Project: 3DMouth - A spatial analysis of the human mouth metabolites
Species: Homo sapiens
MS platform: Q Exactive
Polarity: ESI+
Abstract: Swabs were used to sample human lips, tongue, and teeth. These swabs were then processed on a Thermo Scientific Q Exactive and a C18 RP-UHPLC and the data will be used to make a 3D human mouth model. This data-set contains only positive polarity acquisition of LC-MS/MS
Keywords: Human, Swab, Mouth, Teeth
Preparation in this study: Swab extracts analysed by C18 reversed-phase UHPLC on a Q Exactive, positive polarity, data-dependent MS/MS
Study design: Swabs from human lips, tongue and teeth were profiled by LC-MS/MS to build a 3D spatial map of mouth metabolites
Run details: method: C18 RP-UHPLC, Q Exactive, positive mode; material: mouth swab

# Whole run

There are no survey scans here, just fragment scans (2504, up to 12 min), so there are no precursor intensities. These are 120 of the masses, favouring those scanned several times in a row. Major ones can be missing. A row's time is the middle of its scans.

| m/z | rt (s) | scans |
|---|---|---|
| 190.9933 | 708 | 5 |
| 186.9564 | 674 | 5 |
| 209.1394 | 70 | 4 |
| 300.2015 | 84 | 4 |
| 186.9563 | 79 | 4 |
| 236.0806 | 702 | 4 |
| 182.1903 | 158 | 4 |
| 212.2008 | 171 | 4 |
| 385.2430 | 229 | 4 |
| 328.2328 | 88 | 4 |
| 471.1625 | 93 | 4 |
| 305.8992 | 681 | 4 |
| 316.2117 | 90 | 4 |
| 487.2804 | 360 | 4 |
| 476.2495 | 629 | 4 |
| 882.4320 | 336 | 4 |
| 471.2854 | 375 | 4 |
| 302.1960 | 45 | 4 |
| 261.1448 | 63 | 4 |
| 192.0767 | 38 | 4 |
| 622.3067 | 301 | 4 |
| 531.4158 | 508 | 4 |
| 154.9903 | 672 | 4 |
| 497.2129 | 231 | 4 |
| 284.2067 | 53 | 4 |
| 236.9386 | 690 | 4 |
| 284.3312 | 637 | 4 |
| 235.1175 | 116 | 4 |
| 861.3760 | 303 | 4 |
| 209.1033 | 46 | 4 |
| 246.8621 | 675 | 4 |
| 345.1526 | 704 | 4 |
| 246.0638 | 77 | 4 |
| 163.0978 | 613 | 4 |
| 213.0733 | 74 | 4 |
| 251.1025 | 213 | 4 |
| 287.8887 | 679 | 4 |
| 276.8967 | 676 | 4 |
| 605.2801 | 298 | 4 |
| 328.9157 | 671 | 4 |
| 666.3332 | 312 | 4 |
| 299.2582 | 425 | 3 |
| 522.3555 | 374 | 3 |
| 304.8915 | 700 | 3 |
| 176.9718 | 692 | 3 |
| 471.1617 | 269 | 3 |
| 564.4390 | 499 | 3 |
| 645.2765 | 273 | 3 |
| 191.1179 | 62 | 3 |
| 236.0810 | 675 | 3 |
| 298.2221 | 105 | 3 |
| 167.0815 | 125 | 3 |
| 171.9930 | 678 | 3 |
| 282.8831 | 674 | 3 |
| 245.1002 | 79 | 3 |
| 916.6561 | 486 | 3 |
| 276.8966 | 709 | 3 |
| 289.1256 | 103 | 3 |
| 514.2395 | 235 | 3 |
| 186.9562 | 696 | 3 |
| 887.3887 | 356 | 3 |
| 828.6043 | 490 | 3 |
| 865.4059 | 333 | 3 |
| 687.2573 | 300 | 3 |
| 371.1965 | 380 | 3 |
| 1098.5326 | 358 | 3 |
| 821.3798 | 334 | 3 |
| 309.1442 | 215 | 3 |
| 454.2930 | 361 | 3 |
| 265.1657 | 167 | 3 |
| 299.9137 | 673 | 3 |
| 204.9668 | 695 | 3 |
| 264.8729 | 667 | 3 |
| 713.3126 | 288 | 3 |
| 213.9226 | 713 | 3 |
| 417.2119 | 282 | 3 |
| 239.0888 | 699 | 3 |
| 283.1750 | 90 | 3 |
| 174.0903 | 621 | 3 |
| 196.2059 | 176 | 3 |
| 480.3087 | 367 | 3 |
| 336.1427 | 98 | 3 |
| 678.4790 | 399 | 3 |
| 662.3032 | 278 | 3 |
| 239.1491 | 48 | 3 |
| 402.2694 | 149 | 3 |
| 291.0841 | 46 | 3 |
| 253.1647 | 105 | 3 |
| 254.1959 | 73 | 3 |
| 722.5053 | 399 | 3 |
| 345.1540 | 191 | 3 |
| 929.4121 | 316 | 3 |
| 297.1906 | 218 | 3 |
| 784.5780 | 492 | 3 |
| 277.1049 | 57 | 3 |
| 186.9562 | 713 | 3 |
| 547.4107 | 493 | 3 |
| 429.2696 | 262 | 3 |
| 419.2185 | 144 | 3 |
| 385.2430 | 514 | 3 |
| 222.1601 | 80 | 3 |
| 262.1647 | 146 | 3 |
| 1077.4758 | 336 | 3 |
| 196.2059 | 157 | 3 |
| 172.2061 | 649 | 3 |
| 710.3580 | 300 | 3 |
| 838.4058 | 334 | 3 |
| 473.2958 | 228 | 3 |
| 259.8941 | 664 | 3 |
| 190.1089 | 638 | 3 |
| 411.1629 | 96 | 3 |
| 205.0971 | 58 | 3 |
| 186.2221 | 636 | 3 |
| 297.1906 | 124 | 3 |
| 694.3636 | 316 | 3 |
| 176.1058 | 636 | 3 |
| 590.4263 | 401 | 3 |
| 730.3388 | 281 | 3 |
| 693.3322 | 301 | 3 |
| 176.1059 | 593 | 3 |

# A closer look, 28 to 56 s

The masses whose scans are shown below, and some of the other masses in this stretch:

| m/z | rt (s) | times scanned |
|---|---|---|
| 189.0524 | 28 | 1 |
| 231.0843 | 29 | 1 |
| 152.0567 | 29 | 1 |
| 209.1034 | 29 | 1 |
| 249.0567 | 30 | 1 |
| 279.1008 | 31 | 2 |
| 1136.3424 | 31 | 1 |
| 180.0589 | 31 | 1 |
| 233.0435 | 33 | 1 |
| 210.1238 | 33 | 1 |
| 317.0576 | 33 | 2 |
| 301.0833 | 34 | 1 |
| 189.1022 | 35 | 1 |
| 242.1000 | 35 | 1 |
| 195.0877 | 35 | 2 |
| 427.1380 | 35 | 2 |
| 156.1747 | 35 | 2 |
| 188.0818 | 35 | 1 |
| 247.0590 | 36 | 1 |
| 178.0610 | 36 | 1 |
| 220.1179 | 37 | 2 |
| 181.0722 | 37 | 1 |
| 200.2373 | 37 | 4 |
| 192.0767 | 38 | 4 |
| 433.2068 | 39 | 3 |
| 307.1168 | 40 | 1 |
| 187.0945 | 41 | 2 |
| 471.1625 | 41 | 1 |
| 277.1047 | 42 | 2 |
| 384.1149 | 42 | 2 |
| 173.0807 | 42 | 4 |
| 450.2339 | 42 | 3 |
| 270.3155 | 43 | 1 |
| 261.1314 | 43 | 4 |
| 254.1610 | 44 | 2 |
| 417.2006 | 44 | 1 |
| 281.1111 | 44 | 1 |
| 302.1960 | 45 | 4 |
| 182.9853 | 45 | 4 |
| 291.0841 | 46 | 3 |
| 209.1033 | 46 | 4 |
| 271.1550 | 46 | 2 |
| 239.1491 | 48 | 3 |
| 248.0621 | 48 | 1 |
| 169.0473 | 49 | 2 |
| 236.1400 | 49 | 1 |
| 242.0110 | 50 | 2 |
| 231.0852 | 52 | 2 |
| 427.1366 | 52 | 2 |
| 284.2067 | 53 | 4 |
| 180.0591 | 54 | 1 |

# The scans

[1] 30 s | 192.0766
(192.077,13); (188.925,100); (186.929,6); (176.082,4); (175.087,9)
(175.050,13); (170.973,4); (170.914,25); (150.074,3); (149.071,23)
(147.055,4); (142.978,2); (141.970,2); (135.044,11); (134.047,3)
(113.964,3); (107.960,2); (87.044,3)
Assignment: Tentative composition C9H10N3O2+. Much of the strong signal is not assigned to this ion.

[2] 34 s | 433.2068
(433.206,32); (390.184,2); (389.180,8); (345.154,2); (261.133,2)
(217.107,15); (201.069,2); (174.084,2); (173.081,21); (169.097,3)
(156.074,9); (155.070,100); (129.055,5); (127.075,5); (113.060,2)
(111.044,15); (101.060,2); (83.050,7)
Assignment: Tentatively 1,4,7,14,17,20-hexaoxacyclohexacosane-8,13,21,26-tetrone, O=C1CCCCC(=O)OCCOCCOC(=O)CCCCC(=O)OCCOCCO1 (C20H32O10, [M+H]+). (p = 0.67). Class: Carboxylic acids and derivatives.
Structure candidates for C20H32O10 [M+H]+, most likely first: 1,4,7,14,17,20-hexaoxacyclohexacosane-8,13,21,26-tetrone, O=C1CCCCC(=O)OCCOCCOC(=O)CCCCC(=O)OCCOCCO1: 0.67; something else: 0.33
Peaks: m/z 83.050 C5H7O+; m/z 111.044 C6H7O2+; m/z 127.075 C7H11O2+; m/z 129.055 C6H9O3+; m/z 173.081 C8H13O4+; m/z 217.107 C10H17O5+; m/z 389.180 C18H29O9+ loss of C2H4O; m/z 433.206 C20H33O10+ (precursor)

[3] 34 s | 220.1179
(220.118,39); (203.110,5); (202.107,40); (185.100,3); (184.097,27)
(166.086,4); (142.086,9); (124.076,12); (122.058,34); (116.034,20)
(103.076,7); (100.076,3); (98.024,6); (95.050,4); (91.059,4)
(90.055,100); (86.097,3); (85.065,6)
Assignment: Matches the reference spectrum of pantothenic acid. Formula C9H17NO5, ion [M+H]+, structure CC(C)(CO)C(O)C(=O)NCCC(=O)O.
Peaks: m/z 85.065 C5H9O+; m/z 86.097 C5H12N+; m/z 90.055 C3H8NO2+; m/z 95.050 C6H7O+; m/z 98.024 C4H4NO2+; m/z 103.076 C5H11O2+ from *C(O)C(C)(C)CO; m/z 116.034 C4H6NO3+ from *C(=O)NCCC(=O)O; m/z 124.076 C7H10NO+; m/z 142.086 C7H12NO2+ loss of C2H6O3; m/z 166.086 C9H12NO2+ loss of 3 H2O; m/z 184.097 C9H14NO3+ loss of 2 H2O; m/z 202.107 C9H16NO4+ loss of H2O; m/z 220.118 C9H18NO5+ (precursor)

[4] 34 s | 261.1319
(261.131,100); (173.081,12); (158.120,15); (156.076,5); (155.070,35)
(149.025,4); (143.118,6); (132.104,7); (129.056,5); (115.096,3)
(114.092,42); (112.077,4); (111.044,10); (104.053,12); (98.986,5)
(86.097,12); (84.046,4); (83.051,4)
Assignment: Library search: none. Formula: undetermined. Small ions: 114.092 C6H12NO+, 111.044 C6H7O2+, 86.097 C5H12N+.

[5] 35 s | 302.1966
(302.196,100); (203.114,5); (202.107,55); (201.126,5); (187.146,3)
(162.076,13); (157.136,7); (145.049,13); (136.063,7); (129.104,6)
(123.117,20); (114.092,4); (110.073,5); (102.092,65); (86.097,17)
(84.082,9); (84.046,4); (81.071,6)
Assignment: Tentative composition C15H28NO5+. (p = 0.66).
Structure candidates for C15H27NO5 [M+H]+, most likely first: CC1(C)CC(O)CC(C)(C)N1CCOC(=O)CCC(=O)O: 0.41; CC1(C)CC(OC(=O)CCC(=O)O)CC(C)(C)N1CCO: 0.08; something else: 0.51
Peaks: m/z 86.097 C5H12N+; m/z 102.092 C5H12NO+; m/z 114.092 C6H12NO+; m/z 123.117 C9H15+; m/z 145.049 C6H9O4+; m/z 162.076 C6H12NO4+; m/z 202.107 C9H16NO4+; m/z 302.196 C15H28NO5+ (precursor)

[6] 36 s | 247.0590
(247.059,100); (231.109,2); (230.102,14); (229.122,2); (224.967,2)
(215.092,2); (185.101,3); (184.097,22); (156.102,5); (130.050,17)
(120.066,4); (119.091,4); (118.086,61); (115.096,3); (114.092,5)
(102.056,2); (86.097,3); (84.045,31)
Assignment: Tentative composition C9H12KN4O2+. This ion alone may not settle the call.

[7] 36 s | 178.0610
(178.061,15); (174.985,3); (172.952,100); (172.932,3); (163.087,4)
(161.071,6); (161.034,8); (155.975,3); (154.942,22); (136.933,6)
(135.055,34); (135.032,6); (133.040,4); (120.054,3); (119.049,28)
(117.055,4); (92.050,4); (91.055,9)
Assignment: Composition C8H8N3O2+; not identified further.

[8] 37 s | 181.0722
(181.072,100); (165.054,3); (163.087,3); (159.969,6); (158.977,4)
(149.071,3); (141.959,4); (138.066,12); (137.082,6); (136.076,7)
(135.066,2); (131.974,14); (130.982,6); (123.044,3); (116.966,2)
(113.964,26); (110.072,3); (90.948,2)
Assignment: Ion C7H9N4O2+, likely [M+H]+ of C7H8N4O2; structure open.

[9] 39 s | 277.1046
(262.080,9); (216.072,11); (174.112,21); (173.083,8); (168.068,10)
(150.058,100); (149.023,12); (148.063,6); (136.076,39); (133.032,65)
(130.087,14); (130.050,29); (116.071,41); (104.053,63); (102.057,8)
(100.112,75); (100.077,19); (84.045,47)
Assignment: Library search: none. Formula: undetermined. Small ions: 130.087 C6H12NO2+, 130.050 C5H8NO3+, 116.071 C5H10NO2+, 100.112 C6H14N+, 84.045 C4H6NO+.

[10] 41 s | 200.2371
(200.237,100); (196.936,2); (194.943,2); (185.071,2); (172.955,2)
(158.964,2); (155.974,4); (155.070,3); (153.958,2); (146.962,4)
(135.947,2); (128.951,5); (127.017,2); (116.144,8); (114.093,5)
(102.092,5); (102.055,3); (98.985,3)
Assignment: Composition C13H30N+; not identified further.

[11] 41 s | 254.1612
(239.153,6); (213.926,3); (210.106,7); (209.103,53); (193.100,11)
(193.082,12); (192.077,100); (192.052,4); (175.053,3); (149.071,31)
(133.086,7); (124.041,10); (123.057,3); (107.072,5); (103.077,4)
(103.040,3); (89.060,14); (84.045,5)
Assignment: Tentative composition C10H24NO6+. The call may need more than this one scan. Much of the strong signal is not assigned to this ion.

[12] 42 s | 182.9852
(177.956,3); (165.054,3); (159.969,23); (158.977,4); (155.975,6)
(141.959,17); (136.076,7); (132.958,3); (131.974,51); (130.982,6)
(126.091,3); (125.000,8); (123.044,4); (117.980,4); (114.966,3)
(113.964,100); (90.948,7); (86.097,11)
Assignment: Likely inorganic or metal-containing ion. (p = 0.80)

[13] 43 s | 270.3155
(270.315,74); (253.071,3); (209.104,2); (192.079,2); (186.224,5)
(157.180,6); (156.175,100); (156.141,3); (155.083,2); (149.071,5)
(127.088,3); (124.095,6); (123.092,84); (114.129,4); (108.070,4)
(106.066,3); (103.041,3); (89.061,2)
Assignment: Composition C18H40N+; not identified further. This scan alone may not settle the call. (p = 0.91).
Peaks: m/z 156.175 C10H22N+; m/z 270.315 C18H40N+ (precursor)

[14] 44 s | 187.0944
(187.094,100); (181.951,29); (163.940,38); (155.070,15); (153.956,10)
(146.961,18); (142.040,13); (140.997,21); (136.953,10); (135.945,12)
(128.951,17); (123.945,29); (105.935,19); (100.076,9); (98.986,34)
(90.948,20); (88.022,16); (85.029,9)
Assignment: Likely inorganic or metal-containing ion. This scan alone may not settle the call. (p = 0.78)

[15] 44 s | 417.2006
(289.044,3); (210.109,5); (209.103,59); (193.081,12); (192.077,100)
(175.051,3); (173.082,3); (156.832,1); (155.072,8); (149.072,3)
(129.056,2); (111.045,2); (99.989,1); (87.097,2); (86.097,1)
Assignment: Tentative composition C18H25N8O4+. This ion alone may not settle the call. (p = 0.67).
Peaks: m/z 192.077 C9H10N3O2+; m/z 209.103 C9H13N4O2+

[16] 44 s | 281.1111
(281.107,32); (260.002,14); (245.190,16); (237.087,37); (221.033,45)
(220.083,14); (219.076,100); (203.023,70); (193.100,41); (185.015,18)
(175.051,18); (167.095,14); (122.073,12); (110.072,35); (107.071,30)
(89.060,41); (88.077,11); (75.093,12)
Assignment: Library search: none. Formula: undetermined. Small ions: 107.071 C4H11O3+, 89.060 C4H9O2+.

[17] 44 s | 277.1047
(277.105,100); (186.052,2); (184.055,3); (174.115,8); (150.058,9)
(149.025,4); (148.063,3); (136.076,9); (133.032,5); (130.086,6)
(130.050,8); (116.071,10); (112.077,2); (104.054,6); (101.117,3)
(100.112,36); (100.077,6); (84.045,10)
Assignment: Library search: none. Formula: undetermined. Small ions: 130.050 C5H8NO3+, 116.071 C5H10NO2+, 100.112 C6H14N+, 84.045 C4H6NO+.

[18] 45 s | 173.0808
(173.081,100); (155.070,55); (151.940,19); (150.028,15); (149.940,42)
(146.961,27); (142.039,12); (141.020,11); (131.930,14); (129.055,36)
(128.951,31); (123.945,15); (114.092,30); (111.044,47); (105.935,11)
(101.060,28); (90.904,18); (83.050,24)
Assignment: Tentative composition C8H13O4+. Possibly formed in the source.

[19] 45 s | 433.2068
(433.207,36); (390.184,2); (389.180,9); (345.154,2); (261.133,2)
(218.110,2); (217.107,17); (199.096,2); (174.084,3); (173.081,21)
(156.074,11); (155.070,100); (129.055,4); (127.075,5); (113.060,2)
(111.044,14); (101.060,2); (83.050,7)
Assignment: Tentatively 1,4,7,14,17,20-hexaoxacyclohexacosane-8,13,21,26-tetrone, O=C1CCCCC(=O)OCCOCCOC(=O)CCCCC(=O)OCCOCCO1 (C20H32O10, [M+H]+). (p = 0.67). Class: Carboxylic acids and derivatives.
Structure candidates for C20H32O10 [M+H]+, most likely first: 1,4,7,14,17,20-hexaoxacyclohexacosane-8,13,21,26-tetrone, O=C1CCCCC(=O)OCCOCCOC(=O)CCCCC(=O)OCCOCCO1: 0.67; something else: 0.33
Peaks: m/z 83.050 C5H7O+; m/z 111.044 C6H7O2+; m/z 127.075 C7H11O2+; m/z 129.055 C6H9O3+; m/z 173.081 C8H13O4+; m/z 217.107 C10H17O5+; m/z 389.180 C18H29O9+ loss of C2H4O; m/z 433.207 C20H33O10+ (precursor)

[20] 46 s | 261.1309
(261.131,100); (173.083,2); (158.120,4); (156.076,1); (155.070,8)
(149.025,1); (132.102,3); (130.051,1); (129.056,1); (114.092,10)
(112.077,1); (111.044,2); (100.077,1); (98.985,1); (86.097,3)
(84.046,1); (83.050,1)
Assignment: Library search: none. Formula: undetermined. Small ions: 114.092 C6H12NO+, 86.097 C5H12N+, 83.050 C5H7O+.

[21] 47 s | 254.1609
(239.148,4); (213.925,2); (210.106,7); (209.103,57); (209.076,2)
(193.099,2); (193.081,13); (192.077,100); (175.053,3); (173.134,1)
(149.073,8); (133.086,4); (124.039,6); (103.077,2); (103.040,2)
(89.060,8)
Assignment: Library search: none. Formula: undetermined. Mass differences fit C2H7N to 209.103. Small ions: 89.060 C4H9O2+.

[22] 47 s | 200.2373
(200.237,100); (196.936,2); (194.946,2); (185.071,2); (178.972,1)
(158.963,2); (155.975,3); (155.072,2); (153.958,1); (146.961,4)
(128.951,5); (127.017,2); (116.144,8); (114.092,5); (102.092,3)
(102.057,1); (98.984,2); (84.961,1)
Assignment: Composition C13H30N+; not identified further.

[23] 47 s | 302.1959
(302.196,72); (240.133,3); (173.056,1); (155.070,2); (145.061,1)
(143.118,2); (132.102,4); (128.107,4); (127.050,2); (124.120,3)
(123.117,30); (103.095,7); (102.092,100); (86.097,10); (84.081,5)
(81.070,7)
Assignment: Tentatively CC1(C)CC(OC(=O)CCC(=O)O)CC(C)(C)N1CCO (C15H27NO5, [M+H]+). (p = 0.65).
Structure candidates for C15H27NO5 [M+H]+, most likely first: CC1(C)CC(OC(=O)CCC(=O)O)CC(C)(C)N1CCO: 0.65; CC1(C)CC(O)CC(C)(C)N1CCOC(=O)CCC(=O)O: 0.05; CCON1C(C)(C)CC(OC(=O)CCC(=O)O)CC1(C)C: 0.04; CC(O)N1C(C)(C)CC(OC(=O)CCC(=O)O)CC1(C)C: 0.03; something else: 0.23
Peaks: m/z 81.070 C6H9+; m/z 84.081 C5H10N+; m/z 86.097 C5H12N+; m/z 102.092 C5H12NO+; m/z 123.117 C9H15+; m/z 128.107 C7H14NO+; m/z 302.196 C15H28NO5+ (precursor)

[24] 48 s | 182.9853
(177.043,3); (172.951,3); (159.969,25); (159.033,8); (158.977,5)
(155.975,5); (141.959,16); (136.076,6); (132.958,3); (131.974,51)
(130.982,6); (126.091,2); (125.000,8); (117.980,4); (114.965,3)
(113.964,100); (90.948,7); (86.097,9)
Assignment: Likely inorganic or metal-containing ion. (p = 0.80)

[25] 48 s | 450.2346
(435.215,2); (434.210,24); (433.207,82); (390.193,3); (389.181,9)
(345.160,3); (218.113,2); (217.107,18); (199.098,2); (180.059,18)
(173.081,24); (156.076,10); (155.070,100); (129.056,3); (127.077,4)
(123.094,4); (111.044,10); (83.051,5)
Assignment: Likely 1,4,7,14,17,20-hexaoxacyclohexacosane-8,13,21,26-tetrone, O=C1CCCCC(=O)OCCOCCOC(=O)CCCCC(=O)OCCOCCO1 (C20H32O10, [M+NH4]+). (p = 0.73). Class: Carboxylic acids and derivatives.
Structure candidates for C20H32O10 [M+NH4]+, most likely first: 1,4,7,14,17,20-hexaoxacyclohexacosane-8,13,21,26-tetrone, O=C1CCCCC(=O)OCCOCCOC(=O)CCCCC(=O)OCCOCCO1: 0.73; something else: 0.27
Peaks: m/z 111.044 C6H7O2+; m/z 173.081 C8H13O4+; m/z 217.107 C10H17O5+; m/z 389.181 C18H29O9+ loss of C2H7NO; m/z 433.207 C20H33O10+ loss of NH3

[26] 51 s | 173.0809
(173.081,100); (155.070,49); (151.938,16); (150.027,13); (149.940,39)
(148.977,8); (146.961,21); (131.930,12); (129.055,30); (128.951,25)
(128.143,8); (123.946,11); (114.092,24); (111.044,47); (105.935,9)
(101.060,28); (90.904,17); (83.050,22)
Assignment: Tentative composition C8H13O4+. Possibly formed in the source.

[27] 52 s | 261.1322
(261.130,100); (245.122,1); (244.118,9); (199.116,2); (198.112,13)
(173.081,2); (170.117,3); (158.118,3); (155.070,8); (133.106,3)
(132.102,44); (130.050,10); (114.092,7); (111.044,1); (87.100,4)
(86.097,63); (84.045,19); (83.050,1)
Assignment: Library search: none. Formula: undetermined. Small ions: 86.097 C5H12N+, 84.045 C4H6NO+.

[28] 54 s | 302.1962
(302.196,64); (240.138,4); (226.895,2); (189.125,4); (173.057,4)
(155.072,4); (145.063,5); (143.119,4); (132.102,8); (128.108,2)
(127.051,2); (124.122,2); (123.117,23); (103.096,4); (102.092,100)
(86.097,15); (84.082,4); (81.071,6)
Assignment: Tentatively CC1(C)CC(OC(=O)CCC(=O)O)CC(C)(C)N1CCO (C15H27NO5, [M+H]+). This scan alone may not settle the call. (p = 0.60).
Structure candidates for C15H27NO5 [M+H]+, most likely first: CC1(C)CC(OC(=O)CCC(=O)O)CC(C)(C)N1CCO: 0.60; CC1(C)CC(O)CC(C)(C)N1CCOC(=O)CCC(=O)O: 0.04; CCON1C(C)(C)CC(OC(=O)CCC(=O)O)CC1(C)C: 0.03; CC(O)N1C(C)(C)CC(OC(=O)CCC(=O)O)CC1(C)C: 0.03; something else: 0.30
Peaks: m/z 86.097 C5H12N+; m/z 102.092 C5H12NO+; m/z 123.117 C9H15+; m/z 132.102 C6H14NO2+; m/z 302.196 C15H28NO5+ (precursor)

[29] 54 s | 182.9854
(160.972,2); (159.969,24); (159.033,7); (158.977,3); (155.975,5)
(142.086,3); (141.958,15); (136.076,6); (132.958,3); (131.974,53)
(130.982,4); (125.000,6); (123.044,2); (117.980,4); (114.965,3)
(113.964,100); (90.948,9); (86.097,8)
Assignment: Likely inorganic or metal-containing ion. (p = 0.80)

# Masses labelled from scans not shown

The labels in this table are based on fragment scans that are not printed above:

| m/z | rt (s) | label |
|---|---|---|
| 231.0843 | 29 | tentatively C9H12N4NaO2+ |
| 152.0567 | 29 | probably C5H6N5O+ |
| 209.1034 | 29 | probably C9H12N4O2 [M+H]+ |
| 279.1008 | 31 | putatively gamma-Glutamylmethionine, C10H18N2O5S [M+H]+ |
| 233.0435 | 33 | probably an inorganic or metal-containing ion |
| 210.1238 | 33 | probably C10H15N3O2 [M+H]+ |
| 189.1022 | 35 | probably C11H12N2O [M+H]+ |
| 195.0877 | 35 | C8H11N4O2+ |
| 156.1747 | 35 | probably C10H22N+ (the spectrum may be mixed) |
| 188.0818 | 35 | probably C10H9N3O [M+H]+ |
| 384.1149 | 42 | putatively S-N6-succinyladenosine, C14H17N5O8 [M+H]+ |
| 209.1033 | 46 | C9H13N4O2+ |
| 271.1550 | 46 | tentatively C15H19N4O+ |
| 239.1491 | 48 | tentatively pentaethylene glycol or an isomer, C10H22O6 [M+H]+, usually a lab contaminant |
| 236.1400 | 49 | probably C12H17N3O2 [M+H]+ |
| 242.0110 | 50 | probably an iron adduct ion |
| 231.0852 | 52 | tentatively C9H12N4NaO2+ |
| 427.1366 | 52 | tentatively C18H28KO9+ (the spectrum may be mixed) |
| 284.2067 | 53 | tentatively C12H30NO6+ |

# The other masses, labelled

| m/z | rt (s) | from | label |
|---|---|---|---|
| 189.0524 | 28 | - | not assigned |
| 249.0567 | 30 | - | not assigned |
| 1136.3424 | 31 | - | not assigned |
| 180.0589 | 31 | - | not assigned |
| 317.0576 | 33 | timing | probably [M+K]+ of the molecule that gives 279.1008 (putatively gamma-Glutamylmethionine) |
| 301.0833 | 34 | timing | probably [M+Na]+ of the molecule that gives 279.1008 (putatively gamma-Glutamylmethionine) |
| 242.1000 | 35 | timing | probably [M+Na]+ of the molecule that gives 220.1179 (putatively pantothenic acid) |
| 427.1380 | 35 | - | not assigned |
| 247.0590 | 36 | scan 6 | tentatively C9H12KN4O2+ |
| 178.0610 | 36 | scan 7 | probably C8H8N3O2+ |
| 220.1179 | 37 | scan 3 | putatively pantothenic acid, C9H17NO5 [M+H]+ |
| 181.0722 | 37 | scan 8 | probably C7H8N4O2 [M+H]+ |
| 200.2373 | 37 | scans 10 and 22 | probably C13H30N+ |
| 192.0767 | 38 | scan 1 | tentatively C9H10N3O2+ (the spectrum may be mixed) |
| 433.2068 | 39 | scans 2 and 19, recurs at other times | tentatively 1,4,7,14,17,20-hexaoxacyclohexacosane-8,13,21,26-tetrone, C20H32O10 [M+H]+, usually a lab contaminant (perhaps background, or a peak's tail) |
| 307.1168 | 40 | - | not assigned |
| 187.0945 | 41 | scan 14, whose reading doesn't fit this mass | not assigned |
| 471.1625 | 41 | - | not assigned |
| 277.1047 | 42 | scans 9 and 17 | not assigned |
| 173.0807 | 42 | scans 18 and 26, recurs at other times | tentatively C8H13O4+ (perhaps background, or a peak's tail) |
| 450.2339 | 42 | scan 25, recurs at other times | likely 1,4,7,14,17,20-hexaoxacyclohexacosane-8,13,21,26-tetrone, C20H32O10 [M+NH4]+, usually a lab contaminant (perhaps background, or a peak's tail) |
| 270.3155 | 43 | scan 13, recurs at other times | probably C18H40N+ (perhaps background, or a peak's tail) |
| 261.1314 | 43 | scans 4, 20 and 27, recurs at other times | not assigned (perhaps background, or a peak's tail) |
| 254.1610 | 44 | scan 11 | tentatively C10H24NO6+ (the spectrum may be mixed) |
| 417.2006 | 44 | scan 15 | tentatively C18H25N8O4+ |
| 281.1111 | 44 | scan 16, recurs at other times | not assigned (perhaps background, or a peak's tail) |
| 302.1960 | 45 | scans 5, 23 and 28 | tentatively CC1(C)CC(OC(=O)CCC(=O)O)CC(C)(C)N1CCO, C15H27NO5 [M+H]+, usually a lab contaminant |
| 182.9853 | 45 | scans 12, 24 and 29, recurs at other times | probably an inorganic or metal-containing ion (perhaps background, or a peak's tail) |
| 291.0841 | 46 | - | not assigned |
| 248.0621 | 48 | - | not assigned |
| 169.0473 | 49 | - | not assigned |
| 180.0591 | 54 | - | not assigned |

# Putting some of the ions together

- At 31 s, 3 masses probably come from one molecule, putatively gamma-Glutamylmethionine (C10H18N2O5S): 279.1008 [M+H]+, 301.0833 [M+Na]+ and 317.0576 [M+K]+.
- At 37 s, 2 masses probably come from one molecule, putatively pantothenic acid (C9H17NO5): 220.1179 [M+H]+ and 242.1000 [M+Na]+.